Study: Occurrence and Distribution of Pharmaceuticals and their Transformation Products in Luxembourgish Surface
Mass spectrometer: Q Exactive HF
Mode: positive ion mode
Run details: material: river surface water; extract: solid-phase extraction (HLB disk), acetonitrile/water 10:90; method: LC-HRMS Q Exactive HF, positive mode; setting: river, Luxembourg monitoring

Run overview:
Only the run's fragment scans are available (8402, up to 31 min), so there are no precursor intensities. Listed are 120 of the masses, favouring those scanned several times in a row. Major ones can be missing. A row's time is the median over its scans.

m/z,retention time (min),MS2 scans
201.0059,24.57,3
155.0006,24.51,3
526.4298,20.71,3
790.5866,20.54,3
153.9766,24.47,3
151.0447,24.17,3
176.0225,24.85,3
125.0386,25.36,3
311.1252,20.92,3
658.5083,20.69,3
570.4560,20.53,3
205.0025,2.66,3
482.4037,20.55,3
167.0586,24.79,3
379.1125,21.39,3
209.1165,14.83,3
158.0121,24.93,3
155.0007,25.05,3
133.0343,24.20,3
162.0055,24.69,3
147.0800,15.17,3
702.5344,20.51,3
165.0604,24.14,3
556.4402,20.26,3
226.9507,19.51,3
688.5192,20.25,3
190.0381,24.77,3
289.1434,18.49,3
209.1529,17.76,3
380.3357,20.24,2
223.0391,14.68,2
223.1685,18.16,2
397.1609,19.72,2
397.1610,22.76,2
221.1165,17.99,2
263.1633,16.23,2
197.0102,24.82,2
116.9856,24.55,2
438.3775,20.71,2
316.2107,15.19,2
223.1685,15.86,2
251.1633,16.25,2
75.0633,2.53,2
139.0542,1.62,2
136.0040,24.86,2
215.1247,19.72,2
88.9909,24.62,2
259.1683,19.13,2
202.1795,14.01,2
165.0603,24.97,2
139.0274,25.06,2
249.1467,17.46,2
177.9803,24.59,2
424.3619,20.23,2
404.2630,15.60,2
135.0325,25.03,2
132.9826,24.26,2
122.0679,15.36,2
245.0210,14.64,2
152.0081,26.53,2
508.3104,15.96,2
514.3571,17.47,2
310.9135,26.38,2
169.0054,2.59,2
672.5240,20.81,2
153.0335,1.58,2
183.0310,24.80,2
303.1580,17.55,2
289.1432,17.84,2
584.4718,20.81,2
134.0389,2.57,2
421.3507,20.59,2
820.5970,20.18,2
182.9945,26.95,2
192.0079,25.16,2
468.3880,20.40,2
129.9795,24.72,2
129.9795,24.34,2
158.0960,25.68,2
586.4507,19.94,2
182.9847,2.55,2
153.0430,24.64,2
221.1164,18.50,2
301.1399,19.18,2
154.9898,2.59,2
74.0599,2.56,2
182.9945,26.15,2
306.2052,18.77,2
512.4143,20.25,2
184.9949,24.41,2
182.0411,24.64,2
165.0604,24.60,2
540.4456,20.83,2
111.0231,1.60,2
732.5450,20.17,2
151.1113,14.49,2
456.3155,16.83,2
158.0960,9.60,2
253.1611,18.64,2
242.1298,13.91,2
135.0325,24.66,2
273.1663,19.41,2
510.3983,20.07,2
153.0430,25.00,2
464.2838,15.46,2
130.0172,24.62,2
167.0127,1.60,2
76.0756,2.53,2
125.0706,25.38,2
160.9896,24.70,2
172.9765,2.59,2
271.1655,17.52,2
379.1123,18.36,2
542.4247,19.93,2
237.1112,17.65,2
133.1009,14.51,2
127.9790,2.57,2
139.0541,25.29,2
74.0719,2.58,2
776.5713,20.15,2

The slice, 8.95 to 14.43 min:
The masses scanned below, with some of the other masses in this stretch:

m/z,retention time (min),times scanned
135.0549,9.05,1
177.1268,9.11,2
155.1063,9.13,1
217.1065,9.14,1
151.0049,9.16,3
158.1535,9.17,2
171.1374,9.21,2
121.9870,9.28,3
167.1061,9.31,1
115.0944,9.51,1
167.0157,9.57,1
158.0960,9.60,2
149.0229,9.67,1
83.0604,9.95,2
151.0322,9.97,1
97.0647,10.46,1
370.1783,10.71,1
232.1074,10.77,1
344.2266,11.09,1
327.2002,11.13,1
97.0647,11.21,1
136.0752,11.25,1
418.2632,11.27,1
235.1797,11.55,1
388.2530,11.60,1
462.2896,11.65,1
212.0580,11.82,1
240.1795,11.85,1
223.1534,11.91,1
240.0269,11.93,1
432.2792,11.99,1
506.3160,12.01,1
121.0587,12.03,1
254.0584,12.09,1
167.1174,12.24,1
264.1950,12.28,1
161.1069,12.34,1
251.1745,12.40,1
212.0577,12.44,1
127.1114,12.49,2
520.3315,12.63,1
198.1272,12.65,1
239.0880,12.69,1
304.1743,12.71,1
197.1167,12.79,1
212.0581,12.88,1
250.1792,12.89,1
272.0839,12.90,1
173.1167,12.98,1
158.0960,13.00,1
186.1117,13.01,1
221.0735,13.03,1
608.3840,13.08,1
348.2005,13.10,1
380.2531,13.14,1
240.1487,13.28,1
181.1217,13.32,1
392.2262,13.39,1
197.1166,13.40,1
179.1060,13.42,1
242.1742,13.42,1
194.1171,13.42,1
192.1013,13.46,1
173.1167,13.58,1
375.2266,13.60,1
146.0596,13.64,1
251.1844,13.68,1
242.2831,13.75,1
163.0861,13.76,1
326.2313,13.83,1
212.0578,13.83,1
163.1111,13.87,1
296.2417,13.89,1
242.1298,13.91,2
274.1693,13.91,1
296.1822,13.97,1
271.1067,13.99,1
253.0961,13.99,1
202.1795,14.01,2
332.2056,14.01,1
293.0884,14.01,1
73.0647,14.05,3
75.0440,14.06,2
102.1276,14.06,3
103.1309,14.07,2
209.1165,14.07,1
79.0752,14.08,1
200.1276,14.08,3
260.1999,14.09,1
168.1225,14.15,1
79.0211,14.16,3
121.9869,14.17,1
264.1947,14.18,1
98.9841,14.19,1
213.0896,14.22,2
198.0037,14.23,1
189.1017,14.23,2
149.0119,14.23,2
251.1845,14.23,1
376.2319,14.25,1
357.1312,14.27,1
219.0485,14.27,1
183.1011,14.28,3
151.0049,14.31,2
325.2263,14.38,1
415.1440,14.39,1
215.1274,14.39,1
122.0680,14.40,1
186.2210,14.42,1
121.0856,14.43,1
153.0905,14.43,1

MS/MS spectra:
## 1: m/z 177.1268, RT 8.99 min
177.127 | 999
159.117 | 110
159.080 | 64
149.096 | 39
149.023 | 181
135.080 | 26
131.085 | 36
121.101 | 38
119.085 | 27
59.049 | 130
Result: The ion is C12H17O+.
Peak formulas, by exact mass:
  59.049 C3H7O+
  119.085 C9H11+
  121.101 C9H13+
  131.085 C10H11+
  135.080 C9H11O+
  149.096 C10H13O+
  159.117 C12H15+
  177.127 C12H17O+ precursor

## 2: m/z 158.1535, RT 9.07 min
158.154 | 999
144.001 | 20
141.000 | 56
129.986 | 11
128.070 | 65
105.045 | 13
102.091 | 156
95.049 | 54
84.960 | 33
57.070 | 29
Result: Tentative composition C9H20NO+.

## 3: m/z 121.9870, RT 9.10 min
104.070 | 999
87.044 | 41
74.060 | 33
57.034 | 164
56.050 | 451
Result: Unknown.

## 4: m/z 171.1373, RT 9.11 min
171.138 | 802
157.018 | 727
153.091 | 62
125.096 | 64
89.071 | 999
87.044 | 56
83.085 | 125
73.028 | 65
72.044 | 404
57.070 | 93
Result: Likely formula C10H18O2 ([M+H]+, ion C10H19O2+).

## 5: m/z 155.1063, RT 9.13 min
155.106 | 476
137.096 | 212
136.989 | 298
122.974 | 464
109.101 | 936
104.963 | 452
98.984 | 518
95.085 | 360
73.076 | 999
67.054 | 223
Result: Likely formula C9H14O2 ([M+H]+, ion C9H15O2+).

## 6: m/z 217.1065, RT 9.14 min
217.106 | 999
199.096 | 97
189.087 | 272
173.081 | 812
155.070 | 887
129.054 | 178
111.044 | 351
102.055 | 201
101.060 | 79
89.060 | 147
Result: Tentatively Lactone G (AA-DEG), O=C1CCCCC(=O)OCCOCCO1 or a related isomer (C10H16O5, [M+H]+).
Candidates for C10H16O5 [M+H]+, with the chance of each:
  Lactone G (AA-DEG), O=C1CCCCC(=O)OCCOCCO1 0.46
  not listed 0.54
Peak formulas, by exact mass:
  89.060 C4H9O2+
  101.060 C5H9O2+
  111.044 C6H7O2+
  129.054 C6H9O3+
  155.070 C8H11O3+
  173.081 C8H13O4+
  199.096 C10H15O4+
  217.106 C10H17O5+ precursor

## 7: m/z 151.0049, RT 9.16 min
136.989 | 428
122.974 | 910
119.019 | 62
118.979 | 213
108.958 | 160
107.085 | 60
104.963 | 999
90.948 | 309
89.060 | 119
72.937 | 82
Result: Reads as inorganic or metal-containing ion.

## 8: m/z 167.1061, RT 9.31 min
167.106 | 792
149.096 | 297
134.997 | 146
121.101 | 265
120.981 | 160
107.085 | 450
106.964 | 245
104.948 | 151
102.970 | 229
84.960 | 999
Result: The ion is C10H15O2+. Another ion of the same compound would help confirm this.

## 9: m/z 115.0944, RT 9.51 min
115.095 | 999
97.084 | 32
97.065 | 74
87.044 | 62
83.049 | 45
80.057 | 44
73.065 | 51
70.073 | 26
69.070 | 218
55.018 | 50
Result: Losses from the precursor: H2O to 97.084, H2O + NH3 to 80.057.

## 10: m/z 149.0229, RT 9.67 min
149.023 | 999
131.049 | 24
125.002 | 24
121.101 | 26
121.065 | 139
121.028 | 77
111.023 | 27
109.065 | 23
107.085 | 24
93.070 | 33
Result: The ion is C8H5O3+. A better scan would help confirm this.

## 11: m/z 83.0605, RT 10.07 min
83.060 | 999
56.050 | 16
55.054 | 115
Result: Likely formula C4H6N2 ([M+H]+, ion C4H7N2+).

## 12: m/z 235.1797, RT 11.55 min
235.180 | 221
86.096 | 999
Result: Likely formula C14H22N2O ([M+H]+, ion C14H23N2O+).
Peak formulas, by exact mass:
  86.096 C5H12N+
  235.180 C14H23N2O+ precursor

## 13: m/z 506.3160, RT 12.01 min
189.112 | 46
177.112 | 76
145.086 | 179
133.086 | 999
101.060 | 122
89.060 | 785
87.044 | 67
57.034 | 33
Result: Likely formula C21H44O12 ([M+NH4]+, ion C21H48NO12+).
Candidates for C21H44O12 [M+NH4]+, with the chance of each:
  OCCOCCOCCOCCOCCOCC(O)COCCOCCOCCOCCO (in silico) 0.06
  OCCOCCOCCOCCOCCOCCOCC(O)COCCOCCOCCO (in silico) 0.06
  not listed 0.88
Peak formulas, by exact mass:
  87.044 C4H7O2+
  89.060 C4H9O2+
  101.060 C5H9O2+
  133.086 C6H13O3+
  145.086 C7H13O3+
  177.112 C8H17O4+
  189.112 C9H17O4+

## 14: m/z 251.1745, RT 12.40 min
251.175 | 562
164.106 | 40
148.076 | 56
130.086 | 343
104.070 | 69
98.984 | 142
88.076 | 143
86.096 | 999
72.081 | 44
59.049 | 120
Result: Neutral formula C14H22N2O2 ([M+H]+); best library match Lidocaine-N-Oxide, SMILES C(C(=O)Nc1c(C)cccc1C)[N+]([O-])(CC)CC.
Peak formulas, by exact mass:
  72.081 C4H10N+
  86.096 C5H12N+
  88.076 C4H10NO+ from *[N+]([O-])(CC)CC
  130.086 C6H12NO2+ from *C(=O)C[N+]([O-])(CC)CC
  148.076 C9H10NO+ from *C(=O)Nc1c(C)cccc1C
  164.106 C10H14NO+ from *CC(=O)Nc1c(C)cccc1C
  251.175 C14H23N2O2+ precursor

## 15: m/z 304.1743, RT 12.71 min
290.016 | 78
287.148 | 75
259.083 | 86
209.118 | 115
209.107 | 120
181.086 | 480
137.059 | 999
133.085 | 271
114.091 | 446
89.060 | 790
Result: Tentative composition C14H26NO6+.
Peak formulas, by exact mass:
  89.060 C4H9O2+
  114.091 C6H12NO+
  133.085 C6H13O3+
  137.059 C8H9O2+
  287.148 C14H23O6+

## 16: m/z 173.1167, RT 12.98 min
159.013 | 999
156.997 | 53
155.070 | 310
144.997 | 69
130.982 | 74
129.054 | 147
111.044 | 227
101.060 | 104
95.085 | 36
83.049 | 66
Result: Tentative composition C9H17O3+. Another ion of the same compound would help confirm this.

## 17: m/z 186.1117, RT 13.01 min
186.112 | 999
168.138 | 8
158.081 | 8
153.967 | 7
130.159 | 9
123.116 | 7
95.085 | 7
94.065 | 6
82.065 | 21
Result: Likely formula C9H15NO3 ([M+H]+, ion C9H16NO3+).
Candidates for C9H15NO3 [M+H]+, with the chance of each:
  Ecgonine, CN1C2CCC1C(C(=O)O)C(O)C2 0.06
  C[N+]1([O-])C2CCC(C(=O)O)C1CC2 (in silico) 0.04
  not listed 0.90
Peak formulas, by exact mass:
  82.065 C5H8N+
  94.065 C6H8N+
  95.085 C7H11+
  158.081 C7H12NO3+
  186.112 C9H16NO3+ precursor

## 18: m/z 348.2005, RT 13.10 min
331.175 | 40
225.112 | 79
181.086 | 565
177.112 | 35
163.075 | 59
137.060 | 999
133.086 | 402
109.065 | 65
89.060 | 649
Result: Likely formula C16H26O7 ([M+NH4]+, ion C16H30NO7+). Likely class: Phenol ethers.
Candidates for C16H26O7 [M+NH4]+, with the chance of each:
  OCCOCCOCCOCCOCCOc1ccc(O)cc1 (in silico) 0.09
  OCCOCCOCCOCCOCCOc1ccccc1O (in silico) 0.03
  not listed 0.88
Peak formulas, by exact mass:
  89.060 C4H9O2+
  109.065 C7H9O+
  133.086 C6H13O3+
  137.060 C8H9O2+
  163.075 C10H11O2+
  181.086 C10H13O3+

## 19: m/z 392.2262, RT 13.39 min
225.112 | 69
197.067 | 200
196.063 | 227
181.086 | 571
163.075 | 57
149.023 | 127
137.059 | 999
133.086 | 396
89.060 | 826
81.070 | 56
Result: Tentatively OCCOCCOCCOCCOCCOCCOc1ccc(O)cc1 or a related isomer (C18H30O8, [M+NH4]+). Likely class: Phenol ethers.
Candidates for C18H30O8 [M+NH4]+, with the chance of each:
  OCCOCCOCCOCCOCCOCCOc1ccc(O)cc1 0.31
  OCCOCCOCCOCCOCCOCCOc1ccccc1O (in silico) 0.03
  not listed 0.66
Peak formulas, by exact mass:
  81.070 C6H9+
  89.060 C4H9O2+
  133.086 C6H13O3+
  137.059 C8H9O2+
  149.023 C8H5O3+
  163.075 C10H11O2+
  181.086 C10H13O3+
  197.067 C9H11NO4+•

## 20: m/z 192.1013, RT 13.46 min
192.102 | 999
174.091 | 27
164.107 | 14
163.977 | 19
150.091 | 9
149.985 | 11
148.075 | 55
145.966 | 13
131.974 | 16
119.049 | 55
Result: The ion is C11H14NO2+. A better scan would help confirm this.
Peak formulas, by exact mass:
  119.049 C8H7O+
  148.075 C9H10NO+
  150.091 C9H12NO+
  164.107 C10H14NO+
  174.091 C11H12NO+
  192.102 C11H14NO2+ precursor

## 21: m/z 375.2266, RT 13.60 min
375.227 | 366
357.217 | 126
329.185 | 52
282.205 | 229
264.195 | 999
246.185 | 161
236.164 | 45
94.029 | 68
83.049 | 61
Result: Ion C21H31N2O4+; neutral C21H30N2O4, RDBE 8; structure open.
Peak formulas, by exact mass:
  83.049 C5H7O+
  94.029 C5H4NO+
  236.164 C14H22NO2+
  246.185 C16H24NO+
  264.195 C16H26NO2+
  282.205 C16H28NO3+
  329.185 C19H25N2O3+
  357.217 C21H29N2O3+
  375.227 C21H31N2O4+ precursor

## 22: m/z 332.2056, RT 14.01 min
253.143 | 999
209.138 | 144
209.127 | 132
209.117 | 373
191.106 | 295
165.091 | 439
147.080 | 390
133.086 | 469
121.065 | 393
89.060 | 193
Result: Tentative composition C16H30NO6+.
Peak formulas, by exact mass:
  89.060 C4H9O2+
  121.065 C8H9O+
  133.086 C6H13O3+
  147.080 C10H11O+
  165.091 C10H13O2+
  209.138 C9H21O5+
  253.143 C14H21O4+

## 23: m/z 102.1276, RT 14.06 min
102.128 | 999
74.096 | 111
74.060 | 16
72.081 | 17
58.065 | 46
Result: [M+H]+ of C6H15N, probably Triethylamine, CCN(CC)CC. Likely class: Organonitrogen compounds.
Candidates for C6H15N [M+H]+, with the chance of each:
  Triethylamine, CCN(CC)CC 0.77
  not listed 0.23
Peak formulas, by exact mass:
  58.065 C3H8N+
  72.081 C4H10N+
  74.096 C4H12N+
  102.128 C6H16N+ precursor

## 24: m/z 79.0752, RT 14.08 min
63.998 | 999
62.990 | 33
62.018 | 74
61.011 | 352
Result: Tentative composition C3H11O2+. Another ion of the same compound would help confirm this.

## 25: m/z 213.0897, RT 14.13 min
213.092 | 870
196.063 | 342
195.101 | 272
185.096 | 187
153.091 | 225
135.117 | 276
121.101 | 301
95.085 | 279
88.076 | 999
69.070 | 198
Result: Losses from the precursor: NH3 to 196.063. Fragments with one fitting formula: 135.117 C10H15+, 121.101 C9H13+, 95.085 C7H11+, 88.076 C4H10NO+, 69.070 C5H9+.

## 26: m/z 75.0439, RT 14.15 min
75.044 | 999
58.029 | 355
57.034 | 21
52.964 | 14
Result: Likely formula C3H6O2 ([M+H]+, ion C3H7O2+).

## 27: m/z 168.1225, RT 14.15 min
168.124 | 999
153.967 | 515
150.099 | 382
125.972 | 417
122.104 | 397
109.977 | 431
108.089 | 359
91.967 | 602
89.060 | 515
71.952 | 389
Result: Tentative composition C6H18NO4+. Another ion of the same compound would help confirm this.

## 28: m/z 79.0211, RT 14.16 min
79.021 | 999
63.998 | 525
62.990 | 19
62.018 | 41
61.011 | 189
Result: Best structure, with high confidence: Dimethyl sulfoxide, C[S+](C)[O-] (C2H6OS, [M+H]+).
Candidates for C2H6OS [M+H]+, with the chance of each:
  Dimethyl sulfoxide, C[S+](C)[O-] 0.90
  not listed 0.10
Peak formulas, by exact mass:
  61.011 C2H5S+
  79.021 C2H7OS+ precursor

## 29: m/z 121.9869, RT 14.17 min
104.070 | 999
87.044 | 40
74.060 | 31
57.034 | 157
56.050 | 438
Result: Unknown.

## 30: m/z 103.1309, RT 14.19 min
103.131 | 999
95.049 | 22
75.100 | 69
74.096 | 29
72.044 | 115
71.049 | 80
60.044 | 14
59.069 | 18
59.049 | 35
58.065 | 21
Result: The ion is C6H16N+. What was isolated is the M+1 isotope of that ion.

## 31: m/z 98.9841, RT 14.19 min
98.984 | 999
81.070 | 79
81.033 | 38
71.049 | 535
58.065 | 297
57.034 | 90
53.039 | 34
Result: No confident match or formula.

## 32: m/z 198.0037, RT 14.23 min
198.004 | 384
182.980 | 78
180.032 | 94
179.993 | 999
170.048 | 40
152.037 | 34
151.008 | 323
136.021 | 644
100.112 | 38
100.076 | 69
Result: Likely formula C8H7NOS2 ([M+H]+, ion C8H8NOS2+). Likely class: Benzothiazoles.
Candidates for C8H7NOS2 [M+H]+, with the chance of each:
  2-methylsulfinyl-1,3-benzothiazole, CS(=O)c1nc2ccccc2s1 (in silico) 0.21
  not listed 0.79
Peak formulas, by exact mass:
  136.021 C7H6NS+
  151.008 C7H5NOS+•
  179.993 C8H6NS2+
  198.004 C8H8NOS2+ precursor

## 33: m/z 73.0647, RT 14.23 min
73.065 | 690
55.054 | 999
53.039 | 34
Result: Likely formula C4H8O ([M+H]+, ion C4H9O+). Likely class: Organooxygen compounds.
Candidates for C4H8O [M+H]+, with the chance of each:
  Butanone, CCC(C)=O 0.47
  2-methylpropanal, CC(C)C=O 0.11
  not listed 0.42
Peak formulas, by exact mass:
  55.054 C4H7+
  73.065 C4H9O+ precursor

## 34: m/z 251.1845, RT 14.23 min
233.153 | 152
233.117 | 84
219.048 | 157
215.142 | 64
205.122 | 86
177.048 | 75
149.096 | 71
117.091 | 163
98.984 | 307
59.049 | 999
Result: Likely formula C12H26O5 ([M+H]+, ion C12H27O5+).
Candidates for C12H26O5 [M+H]+, with the chance of each:
  Tetrapropylene glycol, CC(O)COC(C)COC(C)COC(C)CO 0.49
  not listed 0.51
Peak formulas, by exact mass:
  59.049 C3H7O+
  117.091 C6H13O2+
  149.096 C10H13O+

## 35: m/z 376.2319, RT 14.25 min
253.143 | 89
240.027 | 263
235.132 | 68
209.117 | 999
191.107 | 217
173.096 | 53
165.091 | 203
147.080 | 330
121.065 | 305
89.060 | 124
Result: Fragments with one fitting formula: 121.065 C8H9O+, 89.060 C4H9O2+. Ranked ion formulas (unconfirmed): C18H34NO7+, score 0.10.

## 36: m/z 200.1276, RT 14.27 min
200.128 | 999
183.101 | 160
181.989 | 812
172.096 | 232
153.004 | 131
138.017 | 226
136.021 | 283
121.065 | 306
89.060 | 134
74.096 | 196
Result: The ion is C10H18NO3+. A better scan would help confirm this.

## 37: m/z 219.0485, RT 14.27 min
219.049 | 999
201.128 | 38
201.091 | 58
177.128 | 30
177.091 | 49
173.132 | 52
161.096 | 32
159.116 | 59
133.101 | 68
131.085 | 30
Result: Fragments with one fitting formula: 131.085 C10H11+.

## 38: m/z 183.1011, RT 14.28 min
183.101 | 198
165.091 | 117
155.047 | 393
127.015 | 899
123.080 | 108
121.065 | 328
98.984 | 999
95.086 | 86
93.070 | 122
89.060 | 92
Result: The ion is C10H15O3+. A better scan would help confirm this. Much of the strong signal is not assigned to this ion.

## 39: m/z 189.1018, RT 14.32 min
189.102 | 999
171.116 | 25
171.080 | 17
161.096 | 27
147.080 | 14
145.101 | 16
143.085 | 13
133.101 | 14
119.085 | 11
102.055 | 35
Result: Tentative composition C11H13N2O+.

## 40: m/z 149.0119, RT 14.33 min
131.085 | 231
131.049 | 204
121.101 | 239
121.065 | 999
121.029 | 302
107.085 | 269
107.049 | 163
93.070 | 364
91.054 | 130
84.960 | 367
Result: Unassigned.

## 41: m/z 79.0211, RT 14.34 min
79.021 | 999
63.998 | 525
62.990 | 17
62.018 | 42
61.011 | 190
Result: Best structure, with high confidence: Dimethyl sulfoxide, C[S+](C)[O-] (C2H6OS, [M+H]+).
Candidates for C2H6OS [M+H]+, with the chance of each:
  Dimethyl sulfoxide, C[S+](C)[O-] 0.90
  not listed 0.10
Peak formulas, by exact mass:
  61.011 C2H5S+
  79.021 C2H7OS+ precursor

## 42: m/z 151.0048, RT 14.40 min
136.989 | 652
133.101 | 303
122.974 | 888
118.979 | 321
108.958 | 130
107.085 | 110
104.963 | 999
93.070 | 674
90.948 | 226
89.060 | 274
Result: Reads as inorganic or metal-containing ion.

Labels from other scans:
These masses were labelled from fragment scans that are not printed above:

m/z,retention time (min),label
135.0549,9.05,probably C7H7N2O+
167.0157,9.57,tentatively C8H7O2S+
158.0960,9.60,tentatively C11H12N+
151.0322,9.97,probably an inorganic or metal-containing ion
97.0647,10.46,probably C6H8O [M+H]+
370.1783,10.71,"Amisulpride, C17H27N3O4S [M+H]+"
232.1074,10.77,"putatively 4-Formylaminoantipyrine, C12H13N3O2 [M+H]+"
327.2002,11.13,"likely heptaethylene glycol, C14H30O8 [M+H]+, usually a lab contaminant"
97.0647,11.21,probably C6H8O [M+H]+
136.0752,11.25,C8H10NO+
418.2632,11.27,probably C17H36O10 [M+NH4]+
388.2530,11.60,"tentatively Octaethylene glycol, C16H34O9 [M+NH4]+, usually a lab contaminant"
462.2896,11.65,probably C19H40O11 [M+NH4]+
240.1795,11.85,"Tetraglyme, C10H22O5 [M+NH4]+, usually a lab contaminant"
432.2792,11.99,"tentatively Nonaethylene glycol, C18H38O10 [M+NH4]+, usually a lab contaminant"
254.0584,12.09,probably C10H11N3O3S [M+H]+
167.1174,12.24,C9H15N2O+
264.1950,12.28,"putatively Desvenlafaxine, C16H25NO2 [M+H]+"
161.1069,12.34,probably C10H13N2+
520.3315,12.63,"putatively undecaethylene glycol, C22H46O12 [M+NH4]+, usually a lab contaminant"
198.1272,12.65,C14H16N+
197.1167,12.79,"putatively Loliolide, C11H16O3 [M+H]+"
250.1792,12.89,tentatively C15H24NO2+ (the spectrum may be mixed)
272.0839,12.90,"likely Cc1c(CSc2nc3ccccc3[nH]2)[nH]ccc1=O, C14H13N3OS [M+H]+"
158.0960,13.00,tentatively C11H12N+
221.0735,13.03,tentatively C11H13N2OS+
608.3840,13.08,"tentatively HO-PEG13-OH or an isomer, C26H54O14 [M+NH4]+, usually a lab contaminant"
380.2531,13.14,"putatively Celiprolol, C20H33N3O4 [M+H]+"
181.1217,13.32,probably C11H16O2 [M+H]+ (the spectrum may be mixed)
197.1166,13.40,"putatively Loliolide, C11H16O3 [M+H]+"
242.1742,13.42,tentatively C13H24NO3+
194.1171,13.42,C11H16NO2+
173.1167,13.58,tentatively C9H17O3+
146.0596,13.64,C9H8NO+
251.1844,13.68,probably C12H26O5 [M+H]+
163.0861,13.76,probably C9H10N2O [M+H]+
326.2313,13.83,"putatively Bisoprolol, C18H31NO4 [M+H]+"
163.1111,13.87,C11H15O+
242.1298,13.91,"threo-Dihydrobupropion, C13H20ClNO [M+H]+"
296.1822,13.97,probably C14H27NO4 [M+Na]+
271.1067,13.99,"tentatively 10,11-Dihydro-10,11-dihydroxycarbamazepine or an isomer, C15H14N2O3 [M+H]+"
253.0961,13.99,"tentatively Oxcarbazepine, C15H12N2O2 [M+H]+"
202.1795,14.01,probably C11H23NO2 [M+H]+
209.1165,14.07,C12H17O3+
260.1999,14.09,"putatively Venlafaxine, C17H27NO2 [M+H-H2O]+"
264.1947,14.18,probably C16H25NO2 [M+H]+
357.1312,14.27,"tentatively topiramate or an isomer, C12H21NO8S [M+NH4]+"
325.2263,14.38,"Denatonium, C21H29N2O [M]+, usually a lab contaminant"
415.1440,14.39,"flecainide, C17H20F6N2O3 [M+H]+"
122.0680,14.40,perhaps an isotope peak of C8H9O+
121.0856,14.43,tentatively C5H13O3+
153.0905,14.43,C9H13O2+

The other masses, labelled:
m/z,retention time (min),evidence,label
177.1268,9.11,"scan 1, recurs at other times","C12H17O+ (perhaps background, or a peak's tail)"
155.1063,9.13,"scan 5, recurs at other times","probably C9H14O2 [M+H]+ (perhaps background, or a peak's tail)"
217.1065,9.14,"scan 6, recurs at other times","tentatively Lactone G (AA-DEG) or an isomer, C10H16O5 [M+H]+, usually a lab contaminant (perhaps background, or a peak's tail)"
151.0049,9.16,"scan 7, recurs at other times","probably an inorganic or metal-containing ion (perhaps background, or a peak's tail)"
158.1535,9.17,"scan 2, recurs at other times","tentatively C9H20NO+ (perhaps background, or a peak's tail)"
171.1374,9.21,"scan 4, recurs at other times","probably C10H18O2 [M+H]+ (perhaps background, or a peak's tail)"
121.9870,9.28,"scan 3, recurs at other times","unknown (perhaps background, or a peak's tail)"
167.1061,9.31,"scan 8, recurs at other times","probably C10H15O2+ (perhaps background, or a peak's tail)"
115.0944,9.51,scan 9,unknown
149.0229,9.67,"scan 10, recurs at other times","probably C8H5O3+ (perhaps background, or a peak's tail)"
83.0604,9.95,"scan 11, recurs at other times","probably C4H6N2 [M+H]+ (perhaps background, or a peak's tail)"
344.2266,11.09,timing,"probably [M+NH4]+ of the molecule that gives 327.2002 (likely heptaethylene glycol), usually a lab contaminant"
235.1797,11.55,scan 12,probably C14H22N2O [M+H]+
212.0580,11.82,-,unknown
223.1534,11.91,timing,"probably [M+H]+ of the molecule that gives 240.1795 (Tetraglyme), usually a lab contaminant"
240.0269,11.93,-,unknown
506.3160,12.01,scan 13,probably C21H44O12 [M+NH4]+
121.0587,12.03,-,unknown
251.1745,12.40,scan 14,"putatively Lidocaine-N-Oxide, C14H22N2O2 [M+H]+"
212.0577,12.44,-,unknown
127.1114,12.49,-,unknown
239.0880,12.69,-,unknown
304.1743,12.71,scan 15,tentatively C14H26NO6+
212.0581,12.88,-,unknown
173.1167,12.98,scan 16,tentatively C9H17O3+
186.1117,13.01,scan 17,probably C9H15NO3 [M+H]+
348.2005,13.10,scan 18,probably C16H26O7 [M+NH4]+
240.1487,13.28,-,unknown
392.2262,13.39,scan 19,"tentatively OCCOCCOCCOCCOCCOCCOc1ccc(O)cc1 or an isomer, C18H30O8 [M+NH4]+, usually a lab contaminant"
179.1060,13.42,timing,probably [M+H-H2O]+ of the molecule that gives 197.1166 (putatively Loliolide)
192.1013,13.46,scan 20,probably C11H14NO2+
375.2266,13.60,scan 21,C21H31N2O4+
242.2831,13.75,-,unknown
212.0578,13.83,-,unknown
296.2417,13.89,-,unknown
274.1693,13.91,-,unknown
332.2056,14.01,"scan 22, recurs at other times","tentatively C16H30NO6+ (perhaps background, or a peak's tail)"
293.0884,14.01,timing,"probably [M+Na]+ of the molecule that gives 271.1067 (tentatively 10,11-Dihydro-10,11-dihydroxycarbamazepine or an isomer)"
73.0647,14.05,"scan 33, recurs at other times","probably C4H8O [M+H]+ (perhaps background, or a peak's tail)"
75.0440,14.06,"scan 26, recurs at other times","probably C3H6O2 [M+H]+ (perhaps background, or a peak's tail)"
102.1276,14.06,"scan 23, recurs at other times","likely Triethylamine, C6H15N [M+H]+, usually a lab contaminant (perhaps background, or a peak's tail)"
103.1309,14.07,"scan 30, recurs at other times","perhaps an isotope peak of C6H16N+ (perhaps background, or a peak's tail)"
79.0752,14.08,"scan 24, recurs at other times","tentatively C3H11O2+ (perhaps background, or a peak's tail)"
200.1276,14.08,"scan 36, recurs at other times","probably C10H18NO3+ (perhaps background, or a peak's tail)"
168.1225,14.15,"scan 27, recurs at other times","tentatively C6H18NO4+ (perhaps background, or a peak's tail)"
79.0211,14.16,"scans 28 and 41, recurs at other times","Dimethyl sulfoxide, C2H6OS [M+H]+, usually a lab contaminant (perhaps background, or a peak's tail)"
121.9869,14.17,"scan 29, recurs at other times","unknown (perhaps background, or a peak's tail)"
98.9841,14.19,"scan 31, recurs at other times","unknown (perhaps background, or a peak's tail)"
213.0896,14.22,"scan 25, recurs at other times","unknown (perhaps background, or a peak's tail)"
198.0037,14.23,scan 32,probably C8H7NOS2 [M+H]+
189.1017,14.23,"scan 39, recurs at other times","tentatively C11H13N2O+ (perhaps background, or a peak's tail)"
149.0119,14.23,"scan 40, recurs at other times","unknown (perhaps background, or a peak's tail)"
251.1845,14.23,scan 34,probably C12H26O5 [M+H]+
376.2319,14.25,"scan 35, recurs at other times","unknown (perhaps background, or a peak's tail)"
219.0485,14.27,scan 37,unknown
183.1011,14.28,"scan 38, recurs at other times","probably C10H15O3+ (the spectrum may be mixed) (perhaps background, or a peak's tail)"
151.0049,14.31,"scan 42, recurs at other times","probably an inorganic or metal-containing ion (perhaps background, or a peak's tail)"
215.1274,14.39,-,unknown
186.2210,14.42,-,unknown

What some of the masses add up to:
- At 11.13 min, 2 masses probably come from one molecule, likely heptaethylene glycol (C14H30O8), usually a lab contaminant: 327.2002 [M+H]+ and 344.2266 [M+NH4]+.
- At 11.85 min, 2 masses probably come from one molecule, Tetraglyme (C10H22O5), usually a lab contaminant: 240.1795 [M+NH4]+ and 223.1534 [M+H]+.
- At 13.40 min, 2 masses probably come from one molecule, putatively Loliolide (C11H16O3): 197.1166 [M+H]+ and 179.1060 [M+H-H2O]+.
- At 13.99 min, 2 masses probably come from one molecule, tentatively 10,11-Dihydro-10,11-dihydroxycarbamazepine or an isomer (C15H14N2O3): 271.1067 [M+H]+ and 293.0884 [M+Na]+.